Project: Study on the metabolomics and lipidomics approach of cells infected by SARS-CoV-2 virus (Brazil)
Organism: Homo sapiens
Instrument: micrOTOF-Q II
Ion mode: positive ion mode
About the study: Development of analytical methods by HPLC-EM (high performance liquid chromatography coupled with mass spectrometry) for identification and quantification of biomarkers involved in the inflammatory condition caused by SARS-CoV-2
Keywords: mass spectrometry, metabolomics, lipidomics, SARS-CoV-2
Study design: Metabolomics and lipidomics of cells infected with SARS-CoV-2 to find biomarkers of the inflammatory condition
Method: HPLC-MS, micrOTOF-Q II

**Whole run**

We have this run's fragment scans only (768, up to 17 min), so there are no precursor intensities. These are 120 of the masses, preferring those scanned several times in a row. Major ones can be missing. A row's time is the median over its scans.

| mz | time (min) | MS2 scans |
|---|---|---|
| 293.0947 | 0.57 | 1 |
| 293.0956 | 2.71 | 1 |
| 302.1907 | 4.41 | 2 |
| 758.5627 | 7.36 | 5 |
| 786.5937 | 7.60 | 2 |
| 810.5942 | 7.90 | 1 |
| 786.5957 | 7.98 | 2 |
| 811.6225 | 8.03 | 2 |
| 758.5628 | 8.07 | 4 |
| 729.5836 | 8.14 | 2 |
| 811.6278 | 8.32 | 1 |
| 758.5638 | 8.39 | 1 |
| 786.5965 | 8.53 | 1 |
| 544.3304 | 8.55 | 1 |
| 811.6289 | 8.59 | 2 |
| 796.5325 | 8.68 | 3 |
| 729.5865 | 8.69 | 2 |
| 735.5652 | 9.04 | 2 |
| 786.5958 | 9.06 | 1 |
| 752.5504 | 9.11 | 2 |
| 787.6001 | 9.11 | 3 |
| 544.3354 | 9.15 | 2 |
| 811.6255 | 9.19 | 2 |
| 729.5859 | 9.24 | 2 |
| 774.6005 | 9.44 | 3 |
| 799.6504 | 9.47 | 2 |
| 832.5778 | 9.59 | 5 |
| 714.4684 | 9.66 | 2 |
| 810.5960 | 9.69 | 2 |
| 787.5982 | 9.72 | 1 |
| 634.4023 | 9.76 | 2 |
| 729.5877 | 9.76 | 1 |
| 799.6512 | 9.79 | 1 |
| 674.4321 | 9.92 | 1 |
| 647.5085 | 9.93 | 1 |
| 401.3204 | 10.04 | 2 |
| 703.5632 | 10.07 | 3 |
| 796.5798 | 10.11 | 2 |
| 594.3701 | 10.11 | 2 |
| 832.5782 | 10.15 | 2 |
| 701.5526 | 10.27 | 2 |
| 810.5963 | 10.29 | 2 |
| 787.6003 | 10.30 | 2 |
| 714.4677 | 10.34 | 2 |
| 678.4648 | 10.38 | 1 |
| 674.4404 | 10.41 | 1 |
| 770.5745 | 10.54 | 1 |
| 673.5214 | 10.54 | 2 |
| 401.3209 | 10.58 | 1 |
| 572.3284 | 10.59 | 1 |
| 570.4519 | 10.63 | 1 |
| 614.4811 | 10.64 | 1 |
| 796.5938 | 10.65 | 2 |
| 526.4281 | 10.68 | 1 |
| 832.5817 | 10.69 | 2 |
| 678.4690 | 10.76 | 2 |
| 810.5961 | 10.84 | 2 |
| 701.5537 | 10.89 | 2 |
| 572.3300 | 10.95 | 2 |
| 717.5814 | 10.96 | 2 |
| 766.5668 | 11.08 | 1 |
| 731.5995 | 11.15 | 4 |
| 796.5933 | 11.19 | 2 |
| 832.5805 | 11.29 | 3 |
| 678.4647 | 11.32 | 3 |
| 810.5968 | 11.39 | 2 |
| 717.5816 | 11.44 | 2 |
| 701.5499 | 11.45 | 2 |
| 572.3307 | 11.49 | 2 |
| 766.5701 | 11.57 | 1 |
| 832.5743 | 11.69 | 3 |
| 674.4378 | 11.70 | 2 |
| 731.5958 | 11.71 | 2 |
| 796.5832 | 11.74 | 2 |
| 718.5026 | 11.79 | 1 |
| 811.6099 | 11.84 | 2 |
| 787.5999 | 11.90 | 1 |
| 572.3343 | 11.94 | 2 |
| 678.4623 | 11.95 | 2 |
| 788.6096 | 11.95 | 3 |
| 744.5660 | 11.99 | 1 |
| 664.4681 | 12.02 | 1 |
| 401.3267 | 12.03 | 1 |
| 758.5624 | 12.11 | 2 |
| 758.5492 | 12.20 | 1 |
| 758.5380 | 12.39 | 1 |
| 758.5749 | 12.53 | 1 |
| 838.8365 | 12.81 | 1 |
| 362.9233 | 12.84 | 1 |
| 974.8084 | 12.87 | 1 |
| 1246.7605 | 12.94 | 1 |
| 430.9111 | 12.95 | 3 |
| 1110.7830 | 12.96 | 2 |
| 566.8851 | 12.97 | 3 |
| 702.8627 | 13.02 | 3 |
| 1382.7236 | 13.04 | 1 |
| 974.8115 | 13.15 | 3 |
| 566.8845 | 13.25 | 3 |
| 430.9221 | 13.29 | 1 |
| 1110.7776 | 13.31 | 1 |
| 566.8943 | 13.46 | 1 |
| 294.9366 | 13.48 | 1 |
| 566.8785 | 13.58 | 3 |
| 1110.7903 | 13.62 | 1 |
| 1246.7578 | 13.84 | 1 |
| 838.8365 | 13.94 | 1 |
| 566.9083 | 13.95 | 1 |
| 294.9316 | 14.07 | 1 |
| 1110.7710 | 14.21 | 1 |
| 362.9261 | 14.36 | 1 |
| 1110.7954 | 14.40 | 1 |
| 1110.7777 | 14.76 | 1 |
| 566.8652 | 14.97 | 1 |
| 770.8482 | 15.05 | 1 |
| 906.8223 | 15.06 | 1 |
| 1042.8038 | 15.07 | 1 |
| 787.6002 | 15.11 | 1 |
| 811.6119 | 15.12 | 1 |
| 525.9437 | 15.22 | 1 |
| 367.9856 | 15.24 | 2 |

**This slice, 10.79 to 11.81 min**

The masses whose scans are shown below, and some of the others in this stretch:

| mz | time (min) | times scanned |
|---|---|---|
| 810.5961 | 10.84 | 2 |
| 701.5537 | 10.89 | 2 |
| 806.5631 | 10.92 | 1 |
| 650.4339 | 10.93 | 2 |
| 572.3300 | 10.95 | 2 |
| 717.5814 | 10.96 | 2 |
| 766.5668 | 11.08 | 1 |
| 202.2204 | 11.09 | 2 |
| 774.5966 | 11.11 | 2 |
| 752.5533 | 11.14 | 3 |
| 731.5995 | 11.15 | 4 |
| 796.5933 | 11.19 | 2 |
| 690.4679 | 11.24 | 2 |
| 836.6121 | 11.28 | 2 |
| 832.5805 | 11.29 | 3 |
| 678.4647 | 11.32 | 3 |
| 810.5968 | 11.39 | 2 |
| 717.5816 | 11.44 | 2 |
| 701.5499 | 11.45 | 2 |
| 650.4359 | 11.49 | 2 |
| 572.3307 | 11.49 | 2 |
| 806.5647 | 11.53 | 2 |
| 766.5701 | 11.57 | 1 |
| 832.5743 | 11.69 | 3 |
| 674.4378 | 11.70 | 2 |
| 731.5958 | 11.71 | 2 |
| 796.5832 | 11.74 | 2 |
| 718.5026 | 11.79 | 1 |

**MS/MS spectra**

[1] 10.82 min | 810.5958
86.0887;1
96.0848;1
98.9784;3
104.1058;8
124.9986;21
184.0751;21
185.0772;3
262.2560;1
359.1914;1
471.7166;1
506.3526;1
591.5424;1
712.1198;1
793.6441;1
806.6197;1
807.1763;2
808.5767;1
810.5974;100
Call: Lipid PC 38:4 (C46H84NO8P, [M+H]+); chains and positions are not fixed. Confidence 0.96.
Peak formulas, by exact mass:
  104.1058 = C5H14NO+
  184.0751 = C12H10NO+
  810.5974 = C46H85NO8P+ (precursor)

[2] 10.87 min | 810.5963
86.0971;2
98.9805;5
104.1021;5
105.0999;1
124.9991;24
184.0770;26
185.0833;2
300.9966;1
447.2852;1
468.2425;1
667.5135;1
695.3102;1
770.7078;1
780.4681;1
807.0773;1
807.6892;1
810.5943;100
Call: Best ion formula, uncertain: C46H85NO8P+. A better scan would help confirm this.

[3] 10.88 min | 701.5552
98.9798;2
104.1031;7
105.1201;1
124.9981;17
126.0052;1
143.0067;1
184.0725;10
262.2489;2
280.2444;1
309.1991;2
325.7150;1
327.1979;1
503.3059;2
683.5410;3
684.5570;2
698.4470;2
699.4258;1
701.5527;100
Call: Lipid: SM 34:2;O2 (C39H77N2O6P, [M+H]+).
Peak formulas, by exact mass:
  184.0725 = C5H15NO4P+
  683.5410 = C39H76N2O5P+ (H2O lost)
  701.5527 = C39H78N2O6P+ (precursor)

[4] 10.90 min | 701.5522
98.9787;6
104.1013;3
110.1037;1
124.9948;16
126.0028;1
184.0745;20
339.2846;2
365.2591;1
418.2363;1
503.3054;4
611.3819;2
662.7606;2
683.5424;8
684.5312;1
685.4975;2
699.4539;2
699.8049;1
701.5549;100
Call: Probably SM 34:2;O2, C39H77N2O6P, as [M+H]+.

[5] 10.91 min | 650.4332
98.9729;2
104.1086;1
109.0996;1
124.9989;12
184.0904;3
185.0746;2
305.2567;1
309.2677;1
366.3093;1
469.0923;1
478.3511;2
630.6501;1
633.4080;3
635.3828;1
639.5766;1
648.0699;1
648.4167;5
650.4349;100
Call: Best ion formula, uncertain: C33H65NO9P+. A better scan would help confirm this. Confidence 0.73.
Peak formulas, by exact mass:
  109.0996 = C8H13+
  366.3093 = C19H45NO3P+
  633.4080 = C33H62O9P+ (NH3 lost)
  650.4349 = C33H65NO9P+ (precursor)

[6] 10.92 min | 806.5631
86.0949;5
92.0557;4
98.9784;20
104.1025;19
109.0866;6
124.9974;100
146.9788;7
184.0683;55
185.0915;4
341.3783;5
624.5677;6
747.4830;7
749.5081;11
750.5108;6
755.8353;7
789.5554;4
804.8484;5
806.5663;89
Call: The ion is C46H81NO8P+. Some main peaks are unassigned, so the spectrum may be mixed.

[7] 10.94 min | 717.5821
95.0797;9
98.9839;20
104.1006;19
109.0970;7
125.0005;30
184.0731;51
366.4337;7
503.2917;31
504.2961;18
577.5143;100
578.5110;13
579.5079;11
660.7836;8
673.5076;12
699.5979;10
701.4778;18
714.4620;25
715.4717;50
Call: Lipid: SM 35:1;O2 (C40H81N2O6P, [M+H]+). Sum composition; the individual chains are not resolved.
Peak formulas, by exact mass:
  98.9839 = H4O4P+
  184.0731 = C5H15NO4P+

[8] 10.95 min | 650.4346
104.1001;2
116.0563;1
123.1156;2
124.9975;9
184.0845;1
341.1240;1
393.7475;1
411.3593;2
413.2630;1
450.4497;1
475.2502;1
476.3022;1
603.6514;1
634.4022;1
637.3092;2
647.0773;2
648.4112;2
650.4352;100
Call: Best ion formula, uncertain: C33H65NO9P+. A better scan would help confirm this.

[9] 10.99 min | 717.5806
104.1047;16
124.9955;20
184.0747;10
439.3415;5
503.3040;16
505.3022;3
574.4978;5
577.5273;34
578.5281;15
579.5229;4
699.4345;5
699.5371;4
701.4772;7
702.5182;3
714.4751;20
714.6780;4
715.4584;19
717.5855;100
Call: Best ion formula, uncertain: C40H82N2O6P+.

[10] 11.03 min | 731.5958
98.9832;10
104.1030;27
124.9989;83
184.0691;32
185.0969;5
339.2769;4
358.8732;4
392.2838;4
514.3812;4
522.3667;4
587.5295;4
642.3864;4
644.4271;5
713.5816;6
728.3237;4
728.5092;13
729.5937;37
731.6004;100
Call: Best ion formula, uncertain: C41H84N2O6P+.

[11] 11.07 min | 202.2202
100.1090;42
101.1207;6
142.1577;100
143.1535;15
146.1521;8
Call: No formula scored well. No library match.

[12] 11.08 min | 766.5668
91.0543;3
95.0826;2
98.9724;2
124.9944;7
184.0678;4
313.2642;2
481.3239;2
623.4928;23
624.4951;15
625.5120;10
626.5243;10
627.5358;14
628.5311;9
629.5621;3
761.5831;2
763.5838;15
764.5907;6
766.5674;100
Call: Tentatively the lipid PC O-36:4;O (C44H82NO8P, [M+H-H2O]+). Confidence 0.57.
Peak formulas, by exact mass:
  91.0543 = C7H7+
  481.3239 = C24H50O7P+
  624.4951 = C33H71NO7P+ (C11H10 lost)
  626.5243 = C37H73NO4P+ (C7H8O3 lost)
  627.5358 = C41H71O4+ (C3H10NO3P lost)
  629.5621 = C38H78O4P+ (C6H3NO3 lost)
  766.5674 = C44H81NO7P+ (precursor)

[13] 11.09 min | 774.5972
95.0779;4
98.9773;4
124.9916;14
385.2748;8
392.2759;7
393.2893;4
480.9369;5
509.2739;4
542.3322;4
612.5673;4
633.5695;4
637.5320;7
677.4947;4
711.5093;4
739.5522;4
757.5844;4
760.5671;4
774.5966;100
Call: Best ion formula, uncertain: C43H85NO8P+.

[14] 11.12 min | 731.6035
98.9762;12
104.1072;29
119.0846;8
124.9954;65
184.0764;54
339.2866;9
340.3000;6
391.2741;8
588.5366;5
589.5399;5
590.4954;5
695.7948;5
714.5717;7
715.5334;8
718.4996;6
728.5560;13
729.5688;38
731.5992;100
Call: The ion is C41H84N2O6P+.

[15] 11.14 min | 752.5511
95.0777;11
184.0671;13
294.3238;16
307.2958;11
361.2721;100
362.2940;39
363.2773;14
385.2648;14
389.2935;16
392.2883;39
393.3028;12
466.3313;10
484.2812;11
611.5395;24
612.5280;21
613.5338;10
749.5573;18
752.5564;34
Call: Probably PE O-38:5, C43H78NO7P, as [M+H]+. Confidence 0.81.
Peak formulas, by exact mass:
  307.2958 = C21H39O+
  361.2721 = C23H37O3+
  392.2883 = C20H43NO4P+
  393.3028 = C27H39NO+•
  484.2812 = C25H43NO6P+
  611.5395 = C41H71O3+ (C2H8NO4P lost)
  752.5564 = C43H79NO7P+ (precursor)

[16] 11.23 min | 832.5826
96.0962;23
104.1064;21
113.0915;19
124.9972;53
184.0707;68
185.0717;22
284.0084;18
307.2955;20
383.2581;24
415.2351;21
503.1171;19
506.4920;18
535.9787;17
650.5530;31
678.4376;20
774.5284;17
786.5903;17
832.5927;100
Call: Fragments are those of a phosphatidylcholine. Mass fits PC 40:7, C48H82NO8P, as [M+H]+.
Peak formulas, by exact mass:
  104.1064 = C5H14NO+
  383.2581 = C25H35O3+
  415.2351 = C25H36O3P+
  506.4920 = C33H64NO2+

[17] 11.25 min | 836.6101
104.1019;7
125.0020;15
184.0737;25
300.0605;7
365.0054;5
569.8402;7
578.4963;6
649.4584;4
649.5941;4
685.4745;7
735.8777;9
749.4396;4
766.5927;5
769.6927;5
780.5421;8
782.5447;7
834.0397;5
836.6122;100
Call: Lipid: PC 40:5 (C48H86NO8P, [M+H]+).
Peak formulas, by exact mass:
  300.0605 = C12H15NO6P+
  649.4584 = C38H66O6P+ (C10H21NO2 lost)
  685.4745 = C38H70O8P+ (C10H17N lost)
  836.6122 = C48H87NO8P+ (precursor)

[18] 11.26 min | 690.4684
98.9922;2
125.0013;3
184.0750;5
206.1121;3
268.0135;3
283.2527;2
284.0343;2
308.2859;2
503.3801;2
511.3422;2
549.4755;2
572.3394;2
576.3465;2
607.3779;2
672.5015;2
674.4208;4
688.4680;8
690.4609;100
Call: Best ion formula, uncertain: C36H69NO9P+. A better scan would help confirm this.

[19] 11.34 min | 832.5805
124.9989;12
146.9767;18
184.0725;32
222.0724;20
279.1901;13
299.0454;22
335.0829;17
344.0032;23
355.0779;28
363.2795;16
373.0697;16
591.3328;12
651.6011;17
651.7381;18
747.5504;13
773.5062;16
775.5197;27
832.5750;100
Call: Best ion formula, uncertain: C46H84NNaO8P+. Another ion of the same compound would help confirm this.

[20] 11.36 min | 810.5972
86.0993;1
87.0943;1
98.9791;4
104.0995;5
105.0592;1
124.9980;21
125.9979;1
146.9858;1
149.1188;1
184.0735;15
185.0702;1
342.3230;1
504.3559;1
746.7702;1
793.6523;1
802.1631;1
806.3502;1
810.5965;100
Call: Likely formula C46H84NO8P ([M+H]+, ion C46H85NO8P+). Confidence 0.79. Class: Glycerophospholipids. A better scan would help confirm this.
Peak formulas, by exact mass:
  504.3559 = C30H51NO3P+
  810.5965 = C46H85NO8P+ (precursor)

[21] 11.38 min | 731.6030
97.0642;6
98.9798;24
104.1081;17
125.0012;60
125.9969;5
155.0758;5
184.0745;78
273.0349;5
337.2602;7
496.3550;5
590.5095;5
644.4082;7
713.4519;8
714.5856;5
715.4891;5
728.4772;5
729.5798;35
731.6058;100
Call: The ion is C41H84N2O6P+. Confidence 0.99. Class: Sphingolipids.
Peak formulas, by exact mass:
  97.0642 = C6H9O+
  731.6058 = C41H84N2O6P+ (precursor)

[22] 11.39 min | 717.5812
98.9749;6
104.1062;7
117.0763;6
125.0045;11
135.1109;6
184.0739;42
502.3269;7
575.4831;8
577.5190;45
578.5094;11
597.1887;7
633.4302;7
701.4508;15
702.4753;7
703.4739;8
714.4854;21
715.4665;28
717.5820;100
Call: Fragments are those of a sphingomyelin. Mass fits SM 35:1;O2, C40H81N2O6P, as [M+H]+.
Peak formulas, by exact mass:
  104.1062 = C5H14NO+
  717.5820 = C40H82N2O6P+ (precursor)

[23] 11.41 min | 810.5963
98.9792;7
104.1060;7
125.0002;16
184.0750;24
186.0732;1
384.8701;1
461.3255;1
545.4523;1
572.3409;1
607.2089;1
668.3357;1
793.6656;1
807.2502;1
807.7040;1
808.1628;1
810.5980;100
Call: Lipid PC 38:4 (C46H84NO8P, [M+H]+); chains and positions are not fixed. Confidence 0.96.
Peak formulas, by exact mass:
  104.1060 = C5H14NO+
  184.0750 = C12H10NO+
  461.3255 = C28H45O5+
  545.4523 = C35H61O4+
  810.5980 = C46H85NO8P+ (precursor)

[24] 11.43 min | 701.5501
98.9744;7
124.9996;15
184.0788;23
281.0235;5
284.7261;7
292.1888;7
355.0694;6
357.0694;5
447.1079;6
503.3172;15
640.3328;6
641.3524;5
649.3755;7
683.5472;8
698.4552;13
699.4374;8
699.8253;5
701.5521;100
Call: Best ion formula, uncertain: C39H78N2O6P+. A better scan would help confirm this.

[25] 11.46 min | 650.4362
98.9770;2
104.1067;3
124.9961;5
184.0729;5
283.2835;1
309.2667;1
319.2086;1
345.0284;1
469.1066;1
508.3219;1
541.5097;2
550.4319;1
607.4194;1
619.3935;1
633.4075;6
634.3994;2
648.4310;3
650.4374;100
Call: Best ion formula, uncertain: C33H65NO9P+. Confidence 0.57. Class: Glycerophospholipids.
Peak formulas, by exact mass:
  104.1067 = C5H14NO+
  184.0729 = C5H15NO4P+
  319.2086 = C16H31O6+
  619.3935 = C32H60O9P+ (CH5N lost)
  633.4075 = C33H62O9P+ (NH3 lost)
  650.4374 = C33H65NO9P+ (precursor)

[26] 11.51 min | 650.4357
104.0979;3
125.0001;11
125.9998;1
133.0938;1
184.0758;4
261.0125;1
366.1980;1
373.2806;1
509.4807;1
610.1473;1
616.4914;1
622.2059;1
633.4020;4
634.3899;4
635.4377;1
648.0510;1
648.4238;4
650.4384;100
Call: Best ion formula, uncertain: C33H65NO9P+.

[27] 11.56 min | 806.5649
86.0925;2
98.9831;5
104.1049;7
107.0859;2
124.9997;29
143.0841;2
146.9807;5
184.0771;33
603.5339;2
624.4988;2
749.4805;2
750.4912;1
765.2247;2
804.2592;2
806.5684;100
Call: Best ion formula, uncertain: C46H81NO8P+. A better scan would help confirm this.

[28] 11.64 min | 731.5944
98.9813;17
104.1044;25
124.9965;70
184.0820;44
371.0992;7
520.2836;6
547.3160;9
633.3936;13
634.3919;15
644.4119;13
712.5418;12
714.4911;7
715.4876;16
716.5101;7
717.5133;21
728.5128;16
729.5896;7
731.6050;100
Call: Best ion formula, uncertain: C41H84N2O6P+. A better scan would help confirm this.

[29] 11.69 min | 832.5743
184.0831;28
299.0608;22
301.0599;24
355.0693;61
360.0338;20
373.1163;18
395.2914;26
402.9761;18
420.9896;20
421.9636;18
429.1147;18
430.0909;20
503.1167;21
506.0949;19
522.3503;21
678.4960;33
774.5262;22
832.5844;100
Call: The ion is C46H84NNaO8P+. Another ion of the same compound would help confirm this.

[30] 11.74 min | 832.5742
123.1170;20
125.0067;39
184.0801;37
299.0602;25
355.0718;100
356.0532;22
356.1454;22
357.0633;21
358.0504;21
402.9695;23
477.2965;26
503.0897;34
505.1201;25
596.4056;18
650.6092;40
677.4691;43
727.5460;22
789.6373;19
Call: Best ion formula, uncertain: C46H84NNaO8P+. Another ion of the same compound would help confirm this.

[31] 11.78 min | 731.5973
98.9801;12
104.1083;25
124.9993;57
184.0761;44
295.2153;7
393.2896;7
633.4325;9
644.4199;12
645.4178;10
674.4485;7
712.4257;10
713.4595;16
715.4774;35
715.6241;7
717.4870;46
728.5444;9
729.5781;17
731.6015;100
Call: Best ion formula, uncertain: C41H84N2O6P+.

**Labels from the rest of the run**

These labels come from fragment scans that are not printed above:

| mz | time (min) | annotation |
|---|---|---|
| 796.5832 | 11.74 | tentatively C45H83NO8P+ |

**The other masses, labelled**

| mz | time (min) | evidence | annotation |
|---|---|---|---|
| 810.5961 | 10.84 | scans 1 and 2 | PC 38:4, C46H84NO8P [M+H]+ |
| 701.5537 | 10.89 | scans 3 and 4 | SM 34:2;O2, C39H77N2O6P [M+H]+ |
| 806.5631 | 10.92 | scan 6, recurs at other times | probably C46H81NO8P+ (the spectrum may be mixed) (perhaps background, or a peak's tail) |
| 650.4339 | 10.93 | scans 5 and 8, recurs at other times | tentatively C33H65NO9P+ (perhaps background, or a peak's tail) |
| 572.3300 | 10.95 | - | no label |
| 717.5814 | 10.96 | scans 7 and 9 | SM 35:1;O2, C40H81N2O6P [M+H]+ |
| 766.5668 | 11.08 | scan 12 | tentatively PC O-36:4;O, C44H82NO8P [M+H-H2O]+ |
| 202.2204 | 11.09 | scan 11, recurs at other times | no label (perhaps background, or a peak's tail) |
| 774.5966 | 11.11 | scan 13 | tentatively C43H85NO8P+ |
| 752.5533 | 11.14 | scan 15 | likely PE O-38:5, C43H78NO7P [M+H]+ |
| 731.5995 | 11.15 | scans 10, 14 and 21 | tentatively C41H84N2O6P+ |
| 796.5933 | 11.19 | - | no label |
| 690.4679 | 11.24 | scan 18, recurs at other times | tentatively C36H69NO9P+ (perhaps background, or a peak's tail) |
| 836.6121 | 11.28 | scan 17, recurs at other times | PC 40:5, C48H86NO8P [M+H]+ (perhaps background, or a peak's tail) |
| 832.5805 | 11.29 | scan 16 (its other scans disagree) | PC 40:7, C48H82NO8P [M+H]+ |
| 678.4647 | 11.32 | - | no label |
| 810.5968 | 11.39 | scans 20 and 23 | PC 38:4, C46H84NO8P [M+H]+ |
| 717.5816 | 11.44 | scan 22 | SM 35:1;O2, C40H81N2O6P [M+H]+ |
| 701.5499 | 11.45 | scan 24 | tentatively C39H78N2O6P+ |
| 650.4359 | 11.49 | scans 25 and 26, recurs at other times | tentatively C33H65NO9P+ (perhaps background, or a peak's tail) |
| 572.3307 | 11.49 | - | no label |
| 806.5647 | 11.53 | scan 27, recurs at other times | tentatively C46H81NO8P+ (perhaps background, or a peak's tail) |
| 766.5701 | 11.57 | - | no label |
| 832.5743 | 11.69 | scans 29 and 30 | probably C46H84NNaO8P+ |
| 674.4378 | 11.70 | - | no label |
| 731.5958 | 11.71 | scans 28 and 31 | tentatively C41H84N2O6P+ |
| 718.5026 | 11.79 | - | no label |